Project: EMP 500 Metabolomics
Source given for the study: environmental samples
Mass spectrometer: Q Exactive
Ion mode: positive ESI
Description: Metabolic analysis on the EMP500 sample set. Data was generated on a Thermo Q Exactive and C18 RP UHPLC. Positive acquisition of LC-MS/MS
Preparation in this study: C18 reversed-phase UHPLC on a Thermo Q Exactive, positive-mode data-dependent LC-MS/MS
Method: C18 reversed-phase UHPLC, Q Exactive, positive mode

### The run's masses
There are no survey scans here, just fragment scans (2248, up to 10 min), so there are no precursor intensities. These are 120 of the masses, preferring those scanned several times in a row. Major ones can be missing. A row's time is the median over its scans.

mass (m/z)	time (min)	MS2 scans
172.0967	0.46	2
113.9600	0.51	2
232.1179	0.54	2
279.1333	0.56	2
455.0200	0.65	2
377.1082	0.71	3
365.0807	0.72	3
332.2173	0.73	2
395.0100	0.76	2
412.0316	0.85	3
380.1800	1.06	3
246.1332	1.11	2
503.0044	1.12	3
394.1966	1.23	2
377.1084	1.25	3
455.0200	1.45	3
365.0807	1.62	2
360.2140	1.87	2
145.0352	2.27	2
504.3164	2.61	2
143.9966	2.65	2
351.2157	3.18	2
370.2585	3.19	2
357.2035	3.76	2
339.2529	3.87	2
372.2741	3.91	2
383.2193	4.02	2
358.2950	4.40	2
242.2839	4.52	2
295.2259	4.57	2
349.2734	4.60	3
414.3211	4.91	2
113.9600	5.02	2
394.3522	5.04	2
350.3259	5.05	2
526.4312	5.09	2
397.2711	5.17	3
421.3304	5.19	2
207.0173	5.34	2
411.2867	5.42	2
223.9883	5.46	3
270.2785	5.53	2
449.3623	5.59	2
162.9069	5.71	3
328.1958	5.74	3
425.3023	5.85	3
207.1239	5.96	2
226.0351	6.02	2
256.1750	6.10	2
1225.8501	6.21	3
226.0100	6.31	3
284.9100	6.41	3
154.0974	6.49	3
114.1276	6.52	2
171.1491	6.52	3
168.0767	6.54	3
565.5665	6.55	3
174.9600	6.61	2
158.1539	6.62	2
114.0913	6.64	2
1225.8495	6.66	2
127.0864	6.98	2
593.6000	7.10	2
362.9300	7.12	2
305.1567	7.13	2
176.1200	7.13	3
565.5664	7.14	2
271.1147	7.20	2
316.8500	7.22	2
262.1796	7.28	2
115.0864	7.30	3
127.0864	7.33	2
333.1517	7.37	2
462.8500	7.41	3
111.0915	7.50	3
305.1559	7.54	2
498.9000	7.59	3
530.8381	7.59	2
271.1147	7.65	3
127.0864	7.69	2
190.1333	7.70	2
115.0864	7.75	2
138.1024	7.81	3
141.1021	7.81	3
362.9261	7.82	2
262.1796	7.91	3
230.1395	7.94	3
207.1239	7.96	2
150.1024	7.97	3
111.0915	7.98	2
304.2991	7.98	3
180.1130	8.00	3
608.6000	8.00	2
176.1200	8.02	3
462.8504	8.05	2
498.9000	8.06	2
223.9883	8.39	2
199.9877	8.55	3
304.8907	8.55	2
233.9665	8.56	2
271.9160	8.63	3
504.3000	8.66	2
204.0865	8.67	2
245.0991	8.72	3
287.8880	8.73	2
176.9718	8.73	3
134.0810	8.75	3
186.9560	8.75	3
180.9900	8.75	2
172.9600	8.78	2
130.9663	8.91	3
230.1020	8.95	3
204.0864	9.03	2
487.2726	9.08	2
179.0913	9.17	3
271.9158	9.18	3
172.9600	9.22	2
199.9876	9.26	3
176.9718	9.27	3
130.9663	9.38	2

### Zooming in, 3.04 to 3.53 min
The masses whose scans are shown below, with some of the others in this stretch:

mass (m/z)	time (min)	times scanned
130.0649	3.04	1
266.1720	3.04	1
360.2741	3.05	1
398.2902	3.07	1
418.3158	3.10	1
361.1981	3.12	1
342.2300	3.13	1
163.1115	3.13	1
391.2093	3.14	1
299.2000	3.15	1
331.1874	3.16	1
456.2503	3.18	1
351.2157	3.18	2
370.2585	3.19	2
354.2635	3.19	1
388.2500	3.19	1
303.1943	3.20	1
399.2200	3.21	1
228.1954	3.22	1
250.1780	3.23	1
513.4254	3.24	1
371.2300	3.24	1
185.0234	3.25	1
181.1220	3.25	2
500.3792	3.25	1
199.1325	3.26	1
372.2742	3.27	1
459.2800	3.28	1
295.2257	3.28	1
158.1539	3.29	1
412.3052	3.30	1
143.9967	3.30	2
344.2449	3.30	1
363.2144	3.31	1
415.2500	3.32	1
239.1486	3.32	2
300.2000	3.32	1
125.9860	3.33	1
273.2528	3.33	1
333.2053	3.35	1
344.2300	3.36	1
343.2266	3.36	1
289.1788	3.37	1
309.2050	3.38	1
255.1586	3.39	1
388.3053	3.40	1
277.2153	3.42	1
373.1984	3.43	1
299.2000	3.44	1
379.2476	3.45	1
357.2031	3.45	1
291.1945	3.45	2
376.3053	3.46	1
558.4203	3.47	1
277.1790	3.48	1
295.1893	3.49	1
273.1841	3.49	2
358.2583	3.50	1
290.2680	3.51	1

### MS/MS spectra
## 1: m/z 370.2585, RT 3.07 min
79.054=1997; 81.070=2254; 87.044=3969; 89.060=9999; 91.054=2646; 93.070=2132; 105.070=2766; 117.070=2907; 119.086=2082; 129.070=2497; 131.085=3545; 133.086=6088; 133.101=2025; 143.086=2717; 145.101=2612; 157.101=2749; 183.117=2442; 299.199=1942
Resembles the [M+NH4]+ spectrum of 7-hydroxy-1,4a-dimethyl-9-oxo-7-propan-2-yl-2,3,4,4b,5,6,10,10a-octahydrophenanthrene-1-carboxylic acid (CC(C)C1(O)C=C2C(=O)CC3C(C)(C(=O)O)CCCC3(C)C2CC1, m/z 352.2482); the precursor differs by +H2O. That gives C20H36NO5+. The link is tentative.
Peaks:
  183.117: C14H15+
  157.101: C12H13+
  145.101: C11H13+
  143.086: C11H11+
  133.101: C10H13+
  131.085: C10H11+
  129.070: C10H9+
  119.086: C9H11+
  117.070: C9H9+
  105.070: C8H9+
  93.070: C7H9+
  91.054: C7H7+
  87.044: C4H7O2+
  81.070: C6H9+
  79.054: C6H7+

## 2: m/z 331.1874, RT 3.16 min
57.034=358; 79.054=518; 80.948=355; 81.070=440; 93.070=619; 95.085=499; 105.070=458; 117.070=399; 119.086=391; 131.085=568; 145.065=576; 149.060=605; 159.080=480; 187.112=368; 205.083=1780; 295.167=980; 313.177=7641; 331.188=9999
Ion C18H28NaO4+, likely [M+Na]+ of C18H28O4; structure open. Confidence 0.77.
Peaks:
  331.188: C18H28NaO4+ precursor
  313.177: C18H26NaO3+
  205.083: C10H14NaO3+
  187.112: C13H15O+
  159.080: C11H11O+
  149.060: C9H9O2+
  145.065: C10H9O+
  131.085: C10H11+
  119.086: C9H11+
  117.070: C9H9+
  105.070: C8H9+
  95.085: C7H11+
  93.070: C7H9+
  81.070: C6H9+
  79.054: C6H7+
  57.034: C3H5O+

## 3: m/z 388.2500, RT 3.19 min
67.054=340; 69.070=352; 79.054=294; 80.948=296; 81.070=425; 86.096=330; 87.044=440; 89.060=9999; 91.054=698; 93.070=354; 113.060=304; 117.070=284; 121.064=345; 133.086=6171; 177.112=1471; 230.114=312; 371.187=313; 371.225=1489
Formula only (level 4): ion C20H38NO4S+; adduct uncertain.
Peaks:
  371.225: C20H35O4S+
  91.054: C7H7+
  87.044: C4H7O2+
  81.070: C6H9+

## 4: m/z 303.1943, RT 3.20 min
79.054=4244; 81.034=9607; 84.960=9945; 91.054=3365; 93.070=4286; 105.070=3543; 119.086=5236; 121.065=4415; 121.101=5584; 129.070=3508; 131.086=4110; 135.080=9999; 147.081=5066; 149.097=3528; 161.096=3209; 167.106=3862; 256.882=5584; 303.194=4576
Likely Allethrin, C=CCC1=C(C)C(OC(=O)C2C(C=C(C)C)C2(C)C)CC1=O (C19H26O3, [M+H]+). Confidence 0.78.
Ranked candidates for C19H26O3 [M+H]+:
  Allethrin, C=CCC1=C(C)C(OC(=O)C2C(C=C(C)C)C2(C)C)CC1=O (0.78)
  CC(C)=CCCC(=CCCC(C)=CCc1ccoc1)C(=O)O (0.05)
  other (0.17)
Peaks:
  303.194: C19H27O3+ precursor
  167.106: C10H15O2+ (*OC(=O)C1C(C=C(C)C)C1(C)C)
  161.096: C11H13O+
  149.097: C10H13O+
  147.081: C10H11O+
  135.080: C9H11O+ (*C1CC(=O)C(CC=C)=C1C)
  131.086: C10H11+
  129.070: C10H9+
  121.101: C9H13+
  121.065: C8H9O+
  119.086: C9H11+
  105.070: C8H9+
  93.070: C7H9+
  91.054: C7H7+
  81.034: C5H5O+
  79.054: C6H7+

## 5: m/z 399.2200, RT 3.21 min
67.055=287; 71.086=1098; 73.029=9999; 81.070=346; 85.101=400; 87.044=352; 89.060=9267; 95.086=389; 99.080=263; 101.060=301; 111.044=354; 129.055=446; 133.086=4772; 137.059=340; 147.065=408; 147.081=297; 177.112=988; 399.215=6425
Ranked ion formulas (unconfirmed): C21H35O5S+, score 0.59. Assuming C21H35O5S+: assigned product ions: 147.065 C6H11O4+, 129.055 C6H9O3+, 85.101 C6H13+, 73.029 C3H5O2+, 71.086 C5H11+.

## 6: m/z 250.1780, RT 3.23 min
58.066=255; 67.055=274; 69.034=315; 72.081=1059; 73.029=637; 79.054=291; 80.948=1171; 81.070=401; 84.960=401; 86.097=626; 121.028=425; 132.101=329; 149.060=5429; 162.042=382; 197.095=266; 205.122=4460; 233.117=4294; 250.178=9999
By mass alone: 86.097 C5H12N+, 81.070 C6H9+, 73.029 C3H5O2+, 72.081 C4H10N+, 69.034 C4H5O+, 67.055 C5H7+.

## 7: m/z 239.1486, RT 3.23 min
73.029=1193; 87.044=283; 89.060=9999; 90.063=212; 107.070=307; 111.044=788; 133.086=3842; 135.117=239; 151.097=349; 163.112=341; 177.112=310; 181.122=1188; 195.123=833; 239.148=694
Likely pentaethylene glycol, OCCOCCOCCOCCOCCO (C10H22O6, [M+H]+). Confidence 0.86. Likely class: Organooxygen compounds.
Ranked candidates for C10H22O6 [M+H]+:
  pentaethylene glycol, OCCOCCOCCOCCOCCO (0.86)
  other (0.14)
Peaks:
  239.148: C10H23O6+ precursor
  195.123: C8H19O5+
  133.086: C6H13O3+ (*CCOCCOCCO)
  111.044: C6H7O2+
  89.060: C4H9O2+ (*CCOCCO)
  73.029: C3H5O2+

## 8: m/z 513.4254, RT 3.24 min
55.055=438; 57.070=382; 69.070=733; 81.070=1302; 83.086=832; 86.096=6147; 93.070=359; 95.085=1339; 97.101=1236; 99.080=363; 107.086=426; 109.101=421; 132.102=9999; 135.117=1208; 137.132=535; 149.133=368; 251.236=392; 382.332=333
Ion C29H57N2O5+, likely [M+H]+ of C29H56N2O5; structure open. Confidence 0.82. Likely class: Carboxylic acids and derivatives.
Peaks:
  137.132: C10H17+
  135.117: C10H15+
  132.102: C6H14NO2+
  109.101: C8H13+
  107.086: C8H11+
  97.101: C7H13+
  95.085: C7H11+
  86.096: C5H12N+
  83.086: C6H11+
  81.070: C6H9+
  69.070: C5H9+
  55.055: C4H7+

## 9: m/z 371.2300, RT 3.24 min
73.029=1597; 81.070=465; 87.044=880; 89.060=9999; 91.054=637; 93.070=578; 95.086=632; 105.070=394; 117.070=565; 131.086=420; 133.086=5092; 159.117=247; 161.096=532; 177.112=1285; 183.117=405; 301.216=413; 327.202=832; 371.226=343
By mass alone: 117.070 C9H9+, 95.086 C7H11+, 93.070 C7H9+, 91.054 C7H7+, 89.060 C4H9O2+, 87.044 C4H7O2+, 73.029 C3H5O2+.

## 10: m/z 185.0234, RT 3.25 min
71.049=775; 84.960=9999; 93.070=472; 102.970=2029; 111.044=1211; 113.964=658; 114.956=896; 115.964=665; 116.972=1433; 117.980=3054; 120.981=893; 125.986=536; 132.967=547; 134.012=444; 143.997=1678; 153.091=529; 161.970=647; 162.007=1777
Reads as inorganic or metal-containing ion. Confidence 0.80.

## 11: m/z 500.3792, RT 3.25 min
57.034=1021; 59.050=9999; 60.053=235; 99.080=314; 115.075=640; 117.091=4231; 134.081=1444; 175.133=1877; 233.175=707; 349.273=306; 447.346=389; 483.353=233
Likely PPG (8), CC(O)COC(C)COC(C)COC(C)COC(C)COC(C)COC(C)COC(C)CO (C24H50O9, [M+NH4]+). Confidence 0.72. Likely class: Organooxygen compounds.
Ranked candidates for C24H50O9 [M+NH4]+:
  PPG (8), CC(O)COC(C)COC(C)COC(C)COC(C)COC(C)COC(C)COC(C)CO (0.72)
  CC(O)COC(C)COC(C)COC(C)COCC(C)OCC(C)OCC(C)OCC(C)O (0.06)
  other (0.22)
Peaks:
  233.175: C12H25O4+
  175.133: C9H19O3+
  117.091: C6H13O2+
  115.075: C6H11O2+
  59.050: C3H7O+
  57.034: C3H5O+

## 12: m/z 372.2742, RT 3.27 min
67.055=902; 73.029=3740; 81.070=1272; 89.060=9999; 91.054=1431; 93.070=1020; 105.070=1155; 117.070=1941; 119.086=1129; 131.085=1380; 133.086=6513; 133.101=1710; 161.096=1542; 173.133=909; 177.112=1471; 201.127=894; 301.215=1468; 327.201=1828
Ion C20H38NO5+, likely [M+NH4]+ of C20H34O5; structure open. Confidence 0.89.
Peaks:
  301.215: C20H29O2+
  201.127: C14H17O+
  173.133: C13H17+
  161.096: C11H13O+
  133.101: C10H13+
  131.085: C10H11+
  119.086: C9H11+
  117.070: C9H9+
  105.070: C8H9+
  93.070: C7H9+
  91.054: C7H7+
  81.070: C6H9+
  73.029: C3H5O2+
  67.055: C5H7+

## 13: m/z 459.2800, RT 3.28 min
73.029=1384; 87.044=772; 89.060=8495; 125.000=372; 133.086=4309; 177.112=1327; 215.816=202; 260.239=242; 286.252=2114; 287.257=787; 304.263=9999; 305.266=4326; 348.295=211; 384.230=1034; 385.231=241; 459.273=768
Tentative composition C20H43O11+.

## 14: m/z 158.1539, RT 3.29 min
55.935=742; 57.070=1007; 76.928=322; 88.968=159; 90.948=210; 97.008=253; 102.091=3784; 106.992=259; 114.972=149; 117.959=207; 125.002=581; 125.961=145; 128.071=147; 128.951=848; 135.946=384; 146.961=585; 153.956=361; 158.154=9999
Ion C9H20NO+, likely [M+H]+ of C9H19NO; structure open. Confidence 0.89.
Ranked candidates for C9H19NO [M+H]+:
  3-methyl-N-(2-methylpropyl)butanamide, CC(C)CNC(=O)CC(C)C (0.06)
  N-(2-methylpropyl)pentanamide, CCCCC(=O)NCC(C)C (0.06)
  N,N-dibutylformamide, CCCCN(C=O)CCCC (0.05)
  other (0.83)
Peaks:
  158.154: C9H20NO+ precursor
  102.091: C5H12NO+
  57.070: C4H9+

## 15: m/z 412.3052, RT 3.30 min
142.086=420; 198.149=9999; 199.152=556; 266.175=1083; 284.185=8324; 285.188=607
Ion C23H42NO5+, likely [M+H]+ of C23H41NO5; structure open. Confidence 0.75.
Peaks:
  284.185: C15H26NO4+
  266.175: C15H24NO3+
  198.149: C11H20NO2+
  142.086: C7H12NO2+

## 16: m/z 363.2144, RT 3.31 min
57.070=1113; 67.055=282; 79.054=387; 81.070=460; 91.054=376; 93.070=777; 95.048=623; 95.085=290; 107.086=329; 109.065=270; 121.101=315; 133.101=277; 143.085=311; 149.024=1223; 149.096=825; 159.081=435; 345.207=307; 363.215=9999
Tentative composition C19H32NaO5+. This ion alone may not settle the call. Confidence 0.71.
Peaks:
  363.215: C19H32NaO5+ precursor
  159.081: C11H11O+
  149.096: C10H13O+
  149.024: C8H5O3+
  143.085: C11H11+
  133.101: C10H13+
  121.101: C9H13+
  109.065: C7H9O+
  107.086: C8H11+
  95.085: C7H11+
  95.048: C6H7O+
  93.070: C7H9+
  91.054: C7H7+
  81.070: C6H9+
  79.054: C6H7+
  67.055: C5H7+
  57.070: C4H9+

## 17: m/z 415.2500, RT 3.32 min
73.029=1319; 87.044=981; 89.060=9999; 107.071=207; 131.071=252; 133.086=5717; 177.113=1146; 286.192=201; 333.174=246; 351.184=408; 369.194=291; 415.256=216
Tentative composition C22H39O5S+. This ion alone may not settle the call. Confidence 0.51.
Peaks:
  415.256: C22H39O5S+ precursor
  87.044: C4H7O2+
  73.029: C3H5O2+

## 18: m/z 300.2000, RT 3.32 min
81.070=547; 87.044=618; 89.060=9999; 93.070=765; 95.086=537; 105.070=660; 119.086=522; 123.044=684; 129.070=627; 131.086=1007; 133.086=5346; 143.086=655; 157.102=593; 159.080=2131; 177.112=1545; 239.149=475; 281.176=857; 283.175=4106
Likely Hexaethylene glycol, OCCOCCOCCOCCOCCOCCO (C12H26O7, [M+NH4]+). Confidence 0.88. Likely class: Organooxygen compounds.
Ranked candidates for C12H26O7 [M+NH4]+:
  Hexaethylene glycol, OCCOCCOCCOCCOCCOCCO (0.88)
  other (0.12)
Peaks:
  283.175: C12H27O7+
  239.149: C10H23O6+ (*OCCOCCOCCOCCOCCO)
  159.080: C11H11O+
  157.102: C12H13+
  143.086: C11H11+
  133.086: C6H13O3+ (*CCOCCOCCO)
  131.086: C10H11+
  129.070: C10H9+
  123.044: C7H7O2+
  119.086: C9H11+
  105.070: C8H9+
  95.086: C7H11+
  93.070: C7H9+
  89.060: C4H9O2+ (*CCOCCO)
  87.044: C4H7O2+
  81.070: C6H9+

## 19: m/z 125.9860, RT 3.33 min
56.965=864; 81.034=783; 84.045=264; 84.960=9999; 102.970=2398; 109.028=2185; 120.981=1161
Reads as calcium adduct ion (CaC3H4NO2+). Confidence 0.65.

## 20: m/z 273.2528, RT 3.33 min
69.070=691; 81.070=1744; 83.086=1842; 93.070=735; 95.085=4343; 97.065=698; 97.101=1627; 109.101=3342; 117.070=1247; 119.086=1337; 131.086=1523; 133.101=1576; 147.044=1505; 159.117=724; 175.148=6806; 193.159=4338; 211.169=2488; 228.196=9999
Mass differences fit C2H7N to 228.196. By mass alone: 97.101 C7H13+, 83.086 C6H11+, 69.070 C5H9+. Ranked ion formulas (unconfirmed): C15H33N2O2+, score 0.15.

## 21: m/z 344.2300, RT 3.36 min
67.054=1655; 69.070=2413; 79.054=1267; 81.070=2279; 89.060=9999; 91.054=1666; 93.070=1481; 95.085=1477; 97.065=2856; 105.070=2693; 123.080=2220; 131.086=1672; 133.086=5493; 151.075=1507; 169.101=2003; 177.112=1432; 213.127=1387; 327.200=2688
Tentative composition C22H31O3+. What was isolated is the M+1 isotope of that ion. Confidence 0.88.

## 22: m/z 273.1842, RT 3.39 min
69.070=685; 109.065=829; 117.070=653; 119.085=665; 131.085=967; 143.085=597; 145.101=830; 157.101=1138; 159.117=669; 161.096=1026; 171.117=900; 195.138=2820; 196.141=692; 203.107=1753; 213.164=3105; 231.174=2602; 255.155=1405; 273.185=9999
Ion formula C18H25O2+; adduct and structure open. Confidence 1.00.
Peaks:
  273.185: C18H25O2+ precursor
  231.174: C16H23O+
  213.164: C16H21+
  203.107: C13H15O2+
  195.138: C12H19O2+
  171.117: C13H15+
  161.096: C11H13O+
  159.117: C12H15+
  157.101: C12H13+
  145.101: C11H13+
  143.085: C11H11+
  131.085: C10H11+
  119.085: C9H11+
  117.070: C9H9+
  109.065: C7H9O+
  69.070: C5H9+

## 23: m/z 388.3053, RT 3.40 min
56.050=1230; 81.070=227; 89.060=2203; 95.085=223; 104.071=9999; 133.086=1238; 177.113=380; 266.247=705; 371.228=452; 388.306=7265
Tentative composition C21H42NO5+. Confidence 0.65.
Peaks:
  388.306: C21H42NO5+ precursor
  266.247: C17H32NO+
  104.071: C4H10NO2+
  56.050: C3H6N+

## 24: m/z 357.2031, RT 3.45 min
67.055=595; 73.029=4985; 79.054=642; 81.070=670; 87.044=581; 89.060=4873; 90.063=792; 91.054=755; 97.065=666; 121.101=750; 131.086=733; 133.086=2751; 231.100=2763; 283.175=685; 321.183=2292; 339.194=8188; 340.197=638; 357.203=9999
Ion C20H30NaO4+, likely [M+Na]+ of C20H30O4; structure open. Confidence 0.95.
Peaks:
  357.203: C20H30NaO4+ precursor
  339.194: C20H28NaO3+
  231.100: C12H16NaO3+
  131.086: C10H11+
  121.101: C9H13+
  97.065: C6H9O+
  91.054: C7H7+
  87.044: C4H7O2+
  81.070: C6H9+
  79.054: C6H7+
  73.029: C3H5O2+
  67.055: C5H7+

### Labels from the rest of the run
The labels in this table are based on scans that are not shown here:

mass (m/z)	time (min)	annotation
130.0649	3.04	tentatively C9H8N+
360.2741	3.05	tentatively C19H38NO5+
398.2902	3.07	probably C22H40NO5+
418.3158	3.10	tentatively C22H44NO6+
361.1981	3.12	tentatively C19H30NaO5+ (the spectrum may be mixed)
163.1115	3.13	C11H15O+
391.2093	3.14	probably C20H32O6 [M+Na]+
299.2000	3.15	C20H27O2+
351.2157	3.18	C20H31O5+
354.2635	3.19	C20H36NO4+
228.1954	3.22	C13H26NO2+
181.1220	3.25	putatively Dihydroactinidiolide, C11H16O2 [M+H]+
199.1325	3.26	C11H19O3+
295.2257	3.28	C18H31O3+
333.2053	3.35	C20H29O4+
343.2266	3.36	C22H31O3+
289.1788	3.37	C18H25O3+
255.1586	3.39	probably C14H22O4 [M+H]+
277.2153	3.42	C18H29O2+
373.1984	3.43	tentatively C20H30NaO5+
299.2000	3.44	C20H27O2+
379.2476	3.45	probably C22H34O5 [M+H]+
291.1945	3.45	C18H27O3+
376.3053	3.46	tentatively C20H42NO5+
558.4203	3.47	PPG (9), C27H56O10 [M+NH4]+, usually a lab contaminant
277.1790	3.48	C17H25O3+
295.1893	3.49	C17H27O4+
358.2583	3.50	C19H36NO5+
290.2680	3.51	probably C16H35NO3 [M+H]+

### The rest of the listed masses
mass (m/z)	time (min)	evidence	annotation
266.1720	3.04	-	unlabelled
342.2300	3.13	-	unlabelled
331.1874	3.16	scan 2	probably C18H28O4 [M+Na]+
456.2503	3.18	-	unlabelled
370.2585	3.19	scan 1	C20H36NO5+
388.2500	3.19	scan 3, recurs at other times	C20H38NO4S+ (perhaps background, or a peak's tail)
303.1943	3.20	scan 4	likely Allethrin, C19H26O3 [M+H]+
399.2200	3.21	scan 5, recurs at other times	unlabelled (perhaps background, or a peak's tail)
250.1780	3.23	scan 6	unlabelled
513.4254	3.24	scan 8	probably C29H56N2O5 [M+H]+
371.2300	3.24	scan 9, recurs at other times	unlabelled (perhaps background, or a peak's tail)
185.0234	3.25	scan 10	probably an inorganic or metal-containing ion
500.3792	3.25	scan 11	likely PPG (8), C24H50O9 [M+NH4]+, usually a lab contaminant
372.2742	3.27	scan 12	probably C20H34O5 [M+NH4]+
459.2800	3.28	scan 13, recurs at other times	tentatively C20H43O11+ (perhaps background, or a peak's tail)
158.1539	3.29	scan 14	probably C9H19NO [M+H]+
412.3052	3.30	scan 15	probably C23H41NO5 [M+H]+
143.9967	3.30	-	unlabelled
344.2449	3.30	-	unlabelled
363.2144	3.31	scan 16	tentatively C19H32NaO5+
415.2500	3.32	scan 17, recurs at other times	tentatively C22H39O5S+ (perhaps background, or a peak's tail)
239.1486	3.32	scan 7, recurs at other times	likely pentaethylene glycol, C10H22O6 [M+H]+, usually a lab contaminant (perhaps background, or a peak's tail)
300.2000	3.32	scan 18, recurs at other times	likely Hexaethylene glycol, C12H26O7 [M+NH4]+, usually a lab contaminant (perhaps background, or a peak's tail)
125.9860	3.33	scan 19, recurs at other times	probably a calcium adduct ion (perhaps background, or a peak's tail)
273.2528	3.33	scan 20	unlabelled
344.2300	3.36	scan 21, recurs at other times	perhaps an isotope peak of C22H31O3+ (perhaps background, or a peak's tail)
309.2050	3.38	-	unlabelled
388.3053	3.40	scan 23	tentatively C21H42NO5+
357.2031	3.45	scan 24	probably C20H30O4 [M+Na]+
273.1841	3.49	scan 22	C18H25O2+